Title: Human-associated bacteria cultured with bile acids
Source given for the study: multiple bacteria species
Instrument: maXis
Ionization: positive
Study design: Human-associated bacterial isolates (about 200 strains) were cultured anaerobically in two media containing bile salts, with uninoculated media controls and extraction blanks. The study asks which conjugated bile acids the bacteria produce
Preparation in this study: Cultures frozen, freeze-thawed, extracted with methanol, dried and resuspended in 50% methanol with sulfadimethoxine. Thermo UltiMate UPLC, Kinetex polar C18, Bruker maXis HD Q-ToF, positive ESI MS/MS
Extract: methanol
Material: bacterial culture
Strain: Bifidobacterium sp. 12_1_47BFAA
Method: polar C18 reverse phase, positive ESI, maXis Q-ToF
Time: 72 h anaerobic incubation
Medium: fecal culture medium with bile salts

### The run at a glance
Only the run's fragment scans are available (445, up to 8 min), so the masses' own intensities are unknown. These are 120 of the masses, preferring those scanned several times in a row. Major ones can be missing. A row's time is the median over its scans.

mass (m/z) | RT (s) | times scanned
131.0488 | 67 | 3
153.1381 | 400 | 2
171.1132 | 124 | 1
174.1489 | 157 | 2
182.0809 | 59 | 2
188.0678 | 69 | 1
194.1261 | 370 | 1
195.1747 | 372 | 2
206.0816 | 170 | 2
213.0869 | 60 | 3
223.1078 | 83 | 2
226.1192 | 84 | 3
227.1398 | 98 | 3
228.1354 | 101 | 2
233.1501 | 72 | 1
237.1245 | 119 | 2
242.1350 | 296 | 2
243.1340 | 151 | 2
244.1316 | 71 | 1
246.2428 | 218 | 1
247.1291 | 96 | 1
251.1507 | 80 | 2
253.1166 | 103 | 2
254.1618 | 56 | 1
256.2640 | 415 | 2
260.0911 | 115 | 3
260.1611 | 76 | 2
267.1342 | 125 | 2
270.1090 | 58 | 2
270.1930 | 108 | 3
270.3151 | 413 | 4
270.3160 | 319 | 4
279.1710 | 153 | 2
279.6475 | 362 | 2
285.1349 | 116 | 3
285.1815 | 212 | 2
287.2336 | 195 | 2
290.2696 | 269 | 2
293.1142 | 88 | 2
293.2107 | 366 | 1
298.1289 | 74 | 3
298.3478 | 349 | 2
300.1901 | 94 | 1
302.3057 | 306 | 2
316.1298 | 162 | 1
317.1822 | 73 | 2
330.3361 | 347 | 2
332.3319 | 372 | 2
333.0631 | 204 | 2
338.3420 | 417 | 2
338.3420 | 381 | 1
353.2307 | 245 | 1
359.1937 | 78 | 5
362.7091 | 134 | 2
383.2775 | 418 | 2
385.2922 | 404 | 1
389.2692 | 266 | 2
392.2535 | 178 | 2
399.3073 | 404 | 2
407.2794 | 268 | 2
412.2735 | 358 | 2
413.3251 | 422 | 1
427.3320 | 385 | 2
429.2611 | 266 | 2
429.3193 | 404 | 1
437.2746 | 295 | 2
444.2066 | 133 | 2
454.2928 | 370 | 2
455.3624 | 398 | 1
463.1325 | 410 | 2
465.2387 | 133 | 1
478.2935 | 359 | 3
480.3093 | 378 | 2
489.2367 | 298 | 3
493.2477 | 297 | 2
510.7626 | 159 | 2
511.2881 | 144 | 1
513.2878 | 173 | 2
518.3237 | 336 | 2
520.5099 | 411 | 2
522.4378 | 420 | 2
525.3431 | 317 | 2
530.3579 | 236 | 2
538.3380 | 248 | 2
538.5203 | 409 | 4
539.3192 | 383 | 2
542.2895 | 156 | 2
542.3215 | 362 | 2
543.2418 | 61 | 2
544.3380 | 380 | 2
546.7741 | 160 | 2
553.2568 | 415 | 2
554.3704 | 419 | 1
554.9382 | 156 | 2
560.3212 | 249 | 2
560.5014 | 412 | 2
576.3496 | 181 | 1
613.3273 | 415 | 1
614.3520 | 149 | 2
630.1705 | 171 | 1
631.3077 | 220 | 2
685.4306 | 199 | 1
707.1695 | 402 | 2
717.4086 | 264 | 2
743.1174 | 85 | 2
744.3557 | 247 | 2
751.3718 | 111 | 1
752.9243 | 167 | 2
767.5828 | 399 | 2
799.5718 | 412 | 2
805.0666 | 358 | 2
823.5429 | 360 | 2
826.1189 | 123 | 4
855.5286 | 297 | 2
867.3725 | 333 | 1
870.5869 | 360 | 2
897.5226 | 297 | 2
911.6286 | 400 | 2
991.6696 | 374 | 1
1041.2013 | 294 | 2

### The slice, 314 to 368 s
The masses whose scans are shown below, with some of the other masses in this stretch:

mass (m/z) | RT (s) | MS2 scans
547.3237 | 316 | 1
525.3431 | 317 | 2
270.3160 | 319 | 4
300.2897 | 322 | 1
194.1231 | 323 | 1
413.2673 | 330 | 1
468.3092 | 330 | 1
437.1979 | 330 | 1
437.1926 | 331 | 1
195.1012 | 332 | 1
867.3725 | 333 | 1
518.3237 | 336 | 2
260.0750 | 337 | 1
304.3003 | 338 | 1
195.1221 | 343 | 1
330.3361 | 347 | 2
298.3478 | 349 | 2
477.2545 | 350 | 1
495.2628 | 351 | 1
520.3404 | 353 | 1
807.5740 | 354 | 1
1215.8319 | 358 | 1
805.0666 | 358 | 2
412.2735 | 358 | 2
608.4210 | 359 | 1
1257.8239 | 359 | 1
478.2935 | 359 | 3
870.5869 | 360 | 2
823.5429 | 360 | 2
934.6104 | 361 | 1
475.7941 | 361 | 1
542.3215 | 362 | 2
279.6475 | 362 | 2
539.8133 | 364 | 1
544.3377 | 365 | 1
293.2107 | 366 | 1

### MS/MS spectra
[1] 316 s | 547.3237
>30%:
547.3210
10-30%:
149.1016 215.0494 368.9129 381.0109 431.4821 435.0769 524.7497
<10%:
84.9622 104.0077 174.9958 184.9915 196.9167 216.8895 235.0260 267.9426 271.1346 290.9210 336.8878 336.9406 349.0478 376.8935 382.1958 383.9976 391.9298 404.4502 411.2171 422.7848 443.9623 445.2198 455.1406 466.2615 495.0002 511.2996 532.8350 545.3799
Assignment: Best ion formula, uncertain: C29H48NaO8+. This ion alone may not settle the call.

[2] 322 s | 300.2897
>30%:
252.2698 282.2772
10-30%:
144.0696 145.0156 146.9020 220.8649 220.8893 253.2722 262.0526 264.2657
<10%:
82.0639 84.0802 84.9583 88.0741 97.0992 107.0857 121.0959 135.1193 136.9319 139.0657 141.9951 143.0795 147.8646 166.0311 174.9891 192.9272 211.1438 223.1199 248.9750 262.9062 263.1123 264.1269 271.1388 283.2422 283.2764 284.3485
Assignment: Ion formula C18H38NO2+; adduct and structure open.

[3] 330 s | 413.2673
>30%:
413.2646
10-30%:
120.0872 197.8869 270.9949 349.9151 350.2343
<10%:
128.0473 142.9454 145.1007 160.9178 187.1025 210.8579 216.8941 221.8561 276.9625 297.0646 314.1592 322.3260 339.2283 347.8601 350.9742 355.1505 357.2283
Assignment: Best ion formula, uncertain: C24H38NaO4+. A better scan would help confirm this.

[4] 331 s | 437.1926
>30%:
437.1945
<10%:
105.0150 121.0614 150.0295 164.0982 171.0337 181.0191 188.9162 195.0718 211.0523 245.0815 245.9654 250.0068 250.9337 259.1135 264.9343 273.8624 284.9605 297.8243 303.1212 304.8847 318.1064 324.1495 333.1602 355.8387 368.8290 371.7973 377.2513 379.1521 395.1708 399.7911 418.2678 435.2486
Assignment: Best ion formula, uncertain: C24H30NaO6+. A better scan would help confirm this.

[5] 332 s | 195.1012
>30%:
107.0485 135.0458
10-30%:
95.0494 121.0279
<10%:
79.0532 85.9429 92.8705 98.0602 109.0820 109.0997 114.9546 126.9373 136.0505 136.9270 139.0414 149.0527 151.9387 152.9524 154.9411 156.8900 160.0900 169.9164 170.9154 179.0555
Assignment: C11H15O3+; most likely C11H14O3 as [M+H]+. No structure assigned. A better scan would help confirm this. (p = 0.74).
Assigned peaks: 121.0279 = C7H5O2+ (loss of C4H10O); 107.0485 = C7H7O+ (loss of C4H8O2); 95.0494 = C6H7O+ (loss of C5H8O2); 79.0532 = C6H7+ (loss of C5H8O3)

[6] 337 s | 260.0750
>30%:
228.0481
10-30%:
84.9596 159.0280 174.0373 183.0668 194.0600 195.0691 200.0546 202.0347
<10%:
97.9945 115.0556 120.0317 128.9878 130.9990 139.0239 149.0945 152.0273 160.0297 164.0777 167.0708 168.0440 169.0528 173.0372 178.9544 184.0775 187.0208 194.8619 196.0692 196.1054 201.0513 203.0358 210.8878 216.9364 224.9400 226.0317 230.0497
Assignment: Best ion formula, uncertain: C14H14NO2S+. A better scan would help confirm this. (p = 0.68).
Structure candidates for C14H13NO2S [M+H]+, most likely first: 3,7-dimethoxy-10H-phenothiazine, COc1ccc2c(c1)Sc1cc(OC)ccc1N2 9%; methyl 2-benzyl-4-sulfanylidene-1H-pyridine-3-carboxylate, COC(=O)c1c(Cc2ccccc2)[nH]ccc1=S 3%; other 88%
Assigned peaks: 228.0481 = C13H10NOS+ (loss of CH4O); 226.0317 = C13H8NOS+; 194.0600 = C13H8NO+; 187.0208 = C11H7OS+ (loss of C3H7NO); 183.0668 = C12H9NO+•; 174.0373 = C10H8NS+ (loss of C4H6O2); 168.0440 = C11H6NO+ (loss of C3H8OS)

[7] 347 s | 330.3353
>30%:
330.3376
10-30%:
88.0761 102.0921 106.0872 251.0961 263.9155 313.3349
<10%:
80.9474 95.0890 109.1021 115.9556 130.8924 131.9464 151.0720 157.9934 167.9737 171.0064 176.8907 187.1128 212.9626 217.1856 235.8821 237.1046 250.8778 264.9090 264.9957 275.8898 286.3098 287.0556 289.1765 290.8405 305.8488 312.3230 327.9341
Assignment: Ion formula C20H44NO2+; adduct and structure open. A better scan would help confirm this.

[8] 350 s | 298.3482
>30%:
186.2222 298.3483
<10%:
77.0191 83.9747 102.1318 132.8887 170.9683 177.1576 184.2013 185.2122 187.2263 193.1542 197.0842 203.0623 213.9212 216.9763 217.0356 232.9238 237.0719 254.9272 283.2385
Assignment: Ion formula C20H44N+; adduct and structure open. A better scan would help confirm this. (p = 0.96).
Assigned peaks: 298.3483 = precursor; 186.2222 = C12H28N+ (loss of C8H16)

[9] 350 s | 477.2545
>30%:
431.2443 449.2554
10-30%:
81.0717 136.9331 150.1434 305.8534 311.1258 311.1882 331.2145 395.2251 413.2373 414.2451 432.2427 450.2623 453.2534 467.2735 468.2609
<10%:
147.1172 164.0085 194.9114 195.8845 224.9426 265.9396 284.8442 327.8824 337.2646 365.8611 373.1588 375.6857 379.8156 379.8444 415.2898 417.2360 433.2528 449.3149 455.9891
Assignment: Losses from the precursor: CH2O2 + H2O to 413.2373. By mass alone: 147.1172 C11H15+.

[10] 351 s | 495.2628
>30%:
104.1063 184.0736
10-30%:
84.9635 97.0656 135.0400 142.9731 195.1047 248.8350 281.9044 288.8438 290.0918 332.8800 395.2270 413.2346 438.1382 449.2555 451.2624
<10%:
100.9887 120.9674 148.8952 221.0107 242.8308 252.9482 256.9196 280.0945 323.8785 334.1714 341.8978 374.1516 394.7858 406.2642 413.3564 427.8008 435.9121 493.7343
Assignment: Losses from the precursor: CH2O2 to 449.2555. By mass alone: 104.1063 C5H14NO+, 97.0656 C6H9O+.

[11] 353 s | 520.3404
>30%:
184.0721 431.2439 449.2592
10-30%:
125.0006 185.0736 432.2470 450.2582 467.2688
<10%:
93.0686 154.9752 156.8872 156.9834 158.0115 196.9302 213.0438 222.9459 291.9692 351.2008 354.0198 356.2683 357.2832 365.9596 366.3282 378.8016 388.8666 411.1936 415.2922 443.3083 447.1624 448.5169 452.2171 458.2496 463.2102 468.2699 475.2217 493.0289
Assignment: Tentatively the lipid LPC 18:2 (C26H50NO7P, [M+H]+). (p = 0.52).
Assigned peaks: 431.2439 = C21H38NO6P+•; 125.0006 = C2H6O4P+

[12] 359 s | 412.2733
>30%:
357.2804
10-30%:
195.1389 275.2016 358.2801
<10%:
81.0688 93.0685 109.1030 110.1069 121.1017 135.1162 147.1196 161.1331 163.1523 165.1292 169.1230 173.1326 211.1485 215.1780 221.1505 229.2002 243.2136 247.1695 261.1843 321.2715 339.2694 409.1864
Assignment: By mass alone: 169.1230 C10H17O2+, 161.1331 C12H17+, 135.1162 C10H15+, 121.1017 C9H13+.

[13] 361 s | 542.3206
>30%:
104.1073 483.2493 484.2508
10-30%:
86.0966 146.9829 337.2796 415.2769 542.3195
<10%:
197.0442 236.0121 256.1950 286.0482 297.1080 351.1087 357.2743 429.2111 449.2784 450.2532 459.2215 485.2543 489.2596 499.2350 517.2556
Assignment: C26H50NNaO7P+; most likely C26H50NO7P as [M+Na]+. No structure assigned. (p = 0.94). Class: Glycerophospholipids.
Assigned peaks: 542.3195 = precursor; 483.2493 = C23H41NaO7P+ (loss of C3H9N); 449.2784 = C24H43NaO4P+ (loss of C2H7NO3); 357.2743 = C22H38NaO2+ (loss of C4H12NO5P); 104.1073 = C5H14NO+; 86.0966 = C5H12N+

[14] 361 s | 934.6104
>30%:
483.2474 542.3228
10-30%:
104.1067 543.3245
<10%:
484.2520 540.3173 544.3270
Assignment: Best ion formula, uncertain: C50H90NNaO11P+. This ion alone may not settle the call. (p = 0.58).
Assigned peaks: 104.1067 = C5H14NO+

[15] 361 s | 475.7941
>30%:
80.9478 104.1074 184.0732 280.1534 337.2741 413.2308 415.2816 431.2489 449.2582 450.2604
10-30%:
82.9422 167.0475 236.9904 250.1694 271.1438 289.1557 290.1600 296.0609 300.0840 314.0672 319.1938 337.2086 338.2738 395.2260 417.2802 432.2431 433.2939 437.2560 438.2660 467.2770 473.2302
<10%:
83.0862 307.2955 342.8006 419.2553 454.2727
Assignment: By mass alone: 104.1074 C5H14NO+, 83.0862 C6H11+.

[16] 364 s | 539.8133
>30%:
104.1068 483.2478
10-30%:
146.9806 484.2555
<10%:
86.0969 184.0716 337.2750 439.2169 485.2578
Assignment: By mass alone: 104.1068 C5H14NO+, 86.0969 C5H12N+.

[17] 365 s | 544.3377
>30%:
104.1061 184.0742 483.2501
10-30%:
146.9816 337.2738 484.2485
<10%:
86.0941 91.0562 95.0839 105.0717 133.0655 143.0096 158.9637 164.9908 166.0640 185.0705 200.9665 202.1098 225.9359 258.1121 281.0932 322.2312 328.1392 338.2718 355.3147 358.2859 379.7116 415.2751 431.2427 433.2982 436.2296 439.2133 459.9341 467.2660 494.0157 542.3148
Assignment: Best ion formula, uncertain: C26H52NNaO7P+. (p = 0.52). Class: Glycerophospholipids.
Assigned peaks: 337.2738 = C21H37O3+; 146.9816 = C2H5NaO4P+; 133.0655 = C9H9O+; 104.1061 = C5H14NO+

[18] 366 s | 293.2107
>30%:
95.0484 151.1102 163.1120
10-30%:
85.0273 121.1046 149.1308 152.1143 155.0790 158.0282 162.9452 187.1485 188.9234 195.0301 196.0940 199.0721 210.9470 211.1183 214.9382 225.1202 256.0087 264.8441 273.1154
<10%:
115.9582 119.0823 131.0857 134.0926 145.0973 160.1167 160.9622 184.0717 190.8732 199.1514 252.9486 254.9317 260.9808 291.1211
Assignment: Best ion formula, uncertain: C18H29O3+. Much of the strong signal is not assigned to this ion.

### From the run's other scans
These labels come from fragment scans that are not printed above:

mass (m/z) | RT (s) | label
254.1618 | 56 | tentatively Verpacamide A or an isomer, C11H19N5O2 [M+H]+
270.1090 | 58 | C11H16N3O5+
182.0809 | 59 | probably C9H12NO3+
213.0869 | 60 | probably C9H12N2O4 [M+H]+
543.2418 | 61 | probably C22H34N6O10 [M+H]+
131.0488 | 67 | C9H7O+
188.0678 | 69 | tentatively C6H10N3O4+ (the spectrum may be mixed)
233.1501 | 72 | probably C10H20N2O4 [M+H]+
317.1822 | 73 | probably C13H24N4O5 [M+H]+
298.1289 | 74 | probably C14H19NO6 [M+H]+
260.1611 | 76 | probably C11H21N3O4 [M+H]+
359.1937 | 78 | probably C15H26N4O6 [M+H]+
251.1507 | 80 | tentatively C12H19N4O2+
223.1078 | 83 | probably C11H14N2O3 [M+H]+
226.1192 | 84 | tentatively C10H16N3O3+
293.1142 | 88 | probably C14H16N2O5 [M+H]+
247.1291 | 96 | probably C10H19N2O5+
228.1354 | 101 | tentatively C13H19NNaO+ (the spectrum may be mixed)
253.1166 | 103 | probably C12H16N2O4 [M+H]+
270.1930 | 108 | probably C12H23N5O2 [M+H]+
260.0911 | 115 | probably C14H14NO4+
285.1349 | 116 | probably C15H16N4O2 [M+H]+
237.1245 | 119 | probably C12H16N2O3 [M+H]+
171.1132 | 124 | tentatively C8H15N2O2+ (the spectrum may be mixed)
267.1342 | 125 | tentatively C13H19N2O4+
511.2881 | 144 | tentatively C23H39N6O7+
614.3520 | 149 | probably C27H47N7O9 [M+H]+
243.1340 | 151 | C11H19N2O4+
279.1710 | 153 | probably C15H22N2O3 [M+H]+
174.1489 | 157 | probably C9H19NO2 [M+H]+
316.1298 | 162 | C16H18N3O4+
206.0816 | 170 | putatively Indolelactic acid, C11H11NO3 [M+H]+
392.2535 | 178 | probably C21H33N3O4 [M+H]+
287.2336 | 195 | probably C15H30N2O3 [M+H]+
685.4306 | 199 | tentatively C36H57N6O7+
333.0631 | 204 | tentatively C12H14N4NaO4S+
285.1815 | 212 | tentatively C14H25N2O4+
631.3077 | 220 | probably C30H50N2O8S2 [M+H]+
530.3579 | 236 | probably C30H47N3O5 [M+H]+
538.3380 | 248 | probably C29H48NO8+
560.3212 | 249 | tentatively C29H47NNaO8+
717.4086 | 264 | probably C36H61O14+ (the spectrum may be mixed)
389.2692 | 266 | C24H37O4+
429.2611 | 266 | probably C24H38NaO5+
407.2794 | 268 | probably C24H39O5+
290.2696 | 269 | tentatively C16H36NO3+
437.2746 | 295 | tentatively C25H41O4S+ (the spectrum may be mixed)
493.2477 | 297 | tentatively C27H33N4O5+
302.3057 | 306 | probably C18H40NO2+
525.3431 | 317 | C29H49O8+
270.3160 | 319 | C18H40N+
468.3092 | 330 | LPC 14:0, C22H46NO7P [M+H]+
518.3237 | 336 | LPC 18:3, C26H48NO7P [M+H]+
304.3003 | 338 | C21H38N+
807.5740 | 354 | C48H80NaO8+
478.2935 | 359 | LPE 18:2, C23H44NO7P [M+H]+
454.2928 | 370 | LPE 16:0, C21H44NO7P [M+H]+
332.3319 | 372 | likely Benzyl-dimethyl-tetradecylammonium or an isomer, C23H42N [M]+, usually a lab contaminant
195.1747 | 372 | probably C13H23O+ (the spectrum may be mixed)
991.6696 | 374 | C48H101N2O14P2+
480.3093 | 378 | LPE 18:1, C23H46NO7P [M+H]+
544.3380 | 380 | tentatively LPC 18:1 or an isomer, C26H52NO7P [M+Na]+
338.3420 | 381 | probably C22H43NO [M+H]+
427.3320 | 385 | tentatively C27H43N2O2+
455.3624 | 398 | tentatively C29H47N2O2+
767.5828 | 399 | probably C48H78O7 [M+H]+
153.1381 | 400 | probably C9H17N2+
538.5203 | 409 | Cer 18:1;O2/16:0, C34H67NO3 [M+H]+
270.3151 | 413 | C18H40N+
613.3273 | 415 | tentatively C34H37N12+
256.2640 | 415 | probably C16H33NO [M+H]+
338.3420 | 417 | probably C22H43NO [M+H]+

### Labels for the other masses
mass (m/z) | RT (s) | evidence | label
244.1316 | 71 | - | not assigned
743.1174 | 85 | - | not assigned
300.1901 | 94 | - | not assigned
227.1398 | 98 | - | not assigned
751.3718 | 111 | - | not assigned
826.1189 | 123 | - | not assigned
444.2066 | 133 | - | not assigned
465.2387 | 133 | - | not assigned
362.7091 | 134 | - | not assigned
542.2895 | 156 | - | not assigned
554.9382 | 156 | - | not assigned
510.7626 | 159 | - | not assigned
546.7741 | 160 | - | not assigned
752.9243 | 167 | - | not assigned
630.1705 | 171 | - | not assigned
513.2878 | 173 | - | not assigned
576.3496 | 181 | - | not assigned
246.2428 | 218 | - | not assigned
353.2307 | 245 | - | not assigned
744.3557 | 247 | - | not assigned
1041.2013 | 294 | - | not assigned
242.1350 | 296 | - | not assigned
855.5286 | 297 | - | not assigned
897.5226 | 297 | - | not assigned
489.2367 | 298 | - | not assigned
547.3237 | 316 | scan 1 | tentatively C29H48NaO8+
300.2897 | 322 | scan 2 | probably C18H38NO2+
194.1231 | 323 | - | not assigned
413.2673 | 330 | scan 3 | tentatively C24H38NaO4+
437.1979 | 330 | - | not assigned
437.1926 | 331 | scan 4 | tentatively C24H30NaO6+
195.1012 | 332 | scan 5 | probably C11H14O3 [M+H]+
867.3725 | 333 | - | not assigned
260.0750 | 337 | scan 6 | tentatively C14H14NO2S+
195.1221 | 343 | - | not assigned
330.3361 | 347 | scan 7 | probably C20H44NO2+
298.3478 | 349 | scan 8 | probably C20H44N+
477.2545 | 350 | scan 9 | not assigned
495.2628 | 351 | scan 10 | not assigned
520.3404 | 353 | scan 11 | tentatively LPC 18:2, C26H50NO7P [M+H]+
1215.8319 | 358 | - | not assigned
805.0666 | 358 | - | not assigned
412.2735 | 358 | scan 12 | not assigned
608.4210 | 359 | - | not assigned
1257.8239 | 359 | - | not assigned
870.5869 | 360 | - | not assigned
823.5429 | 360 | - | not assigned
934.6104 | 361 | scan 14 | tentatively C50H90NNaO11P+
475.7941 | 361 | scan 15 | not assigned
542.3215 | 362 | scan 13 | probably C26H50NO7P [M+Na]+
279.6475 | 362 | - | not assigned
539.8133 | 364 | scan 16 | not assigned
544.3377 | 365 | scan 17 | tentatively C26H52NNaO7P+
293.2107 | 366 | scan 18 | tentatively C18H29O3+ (the spectrum may be mixed)
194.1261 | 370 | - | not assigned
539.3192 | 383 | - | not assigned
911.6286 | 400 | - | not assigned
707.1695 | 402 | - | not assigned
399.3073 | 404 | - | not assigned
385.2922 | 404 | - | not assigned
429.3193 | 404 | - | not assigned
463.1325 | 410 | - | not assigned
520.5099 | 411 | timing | probably [M+H-H2O]+ of the molecule that gives 538.5203 (Cer 18:1;O2/16:0)
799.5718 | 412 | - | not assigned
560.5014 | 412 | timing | probably [M+Na]+ of the molecule that gives 538.5203 (Cer 18:1;O2/16:0)
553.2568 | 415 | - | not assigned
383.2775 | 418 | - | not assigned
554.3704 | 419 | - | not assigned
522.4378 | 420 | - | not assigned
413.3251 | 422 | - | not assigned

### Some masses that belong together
- At 409 s, 3 masses probably come from one molecule, Cer 18:1;O2/16:0 (C34H67NO3): 538.5203 [M+H]+, 560.5014 [M+Na]+ and 520.5099 [M+H-H2O]+.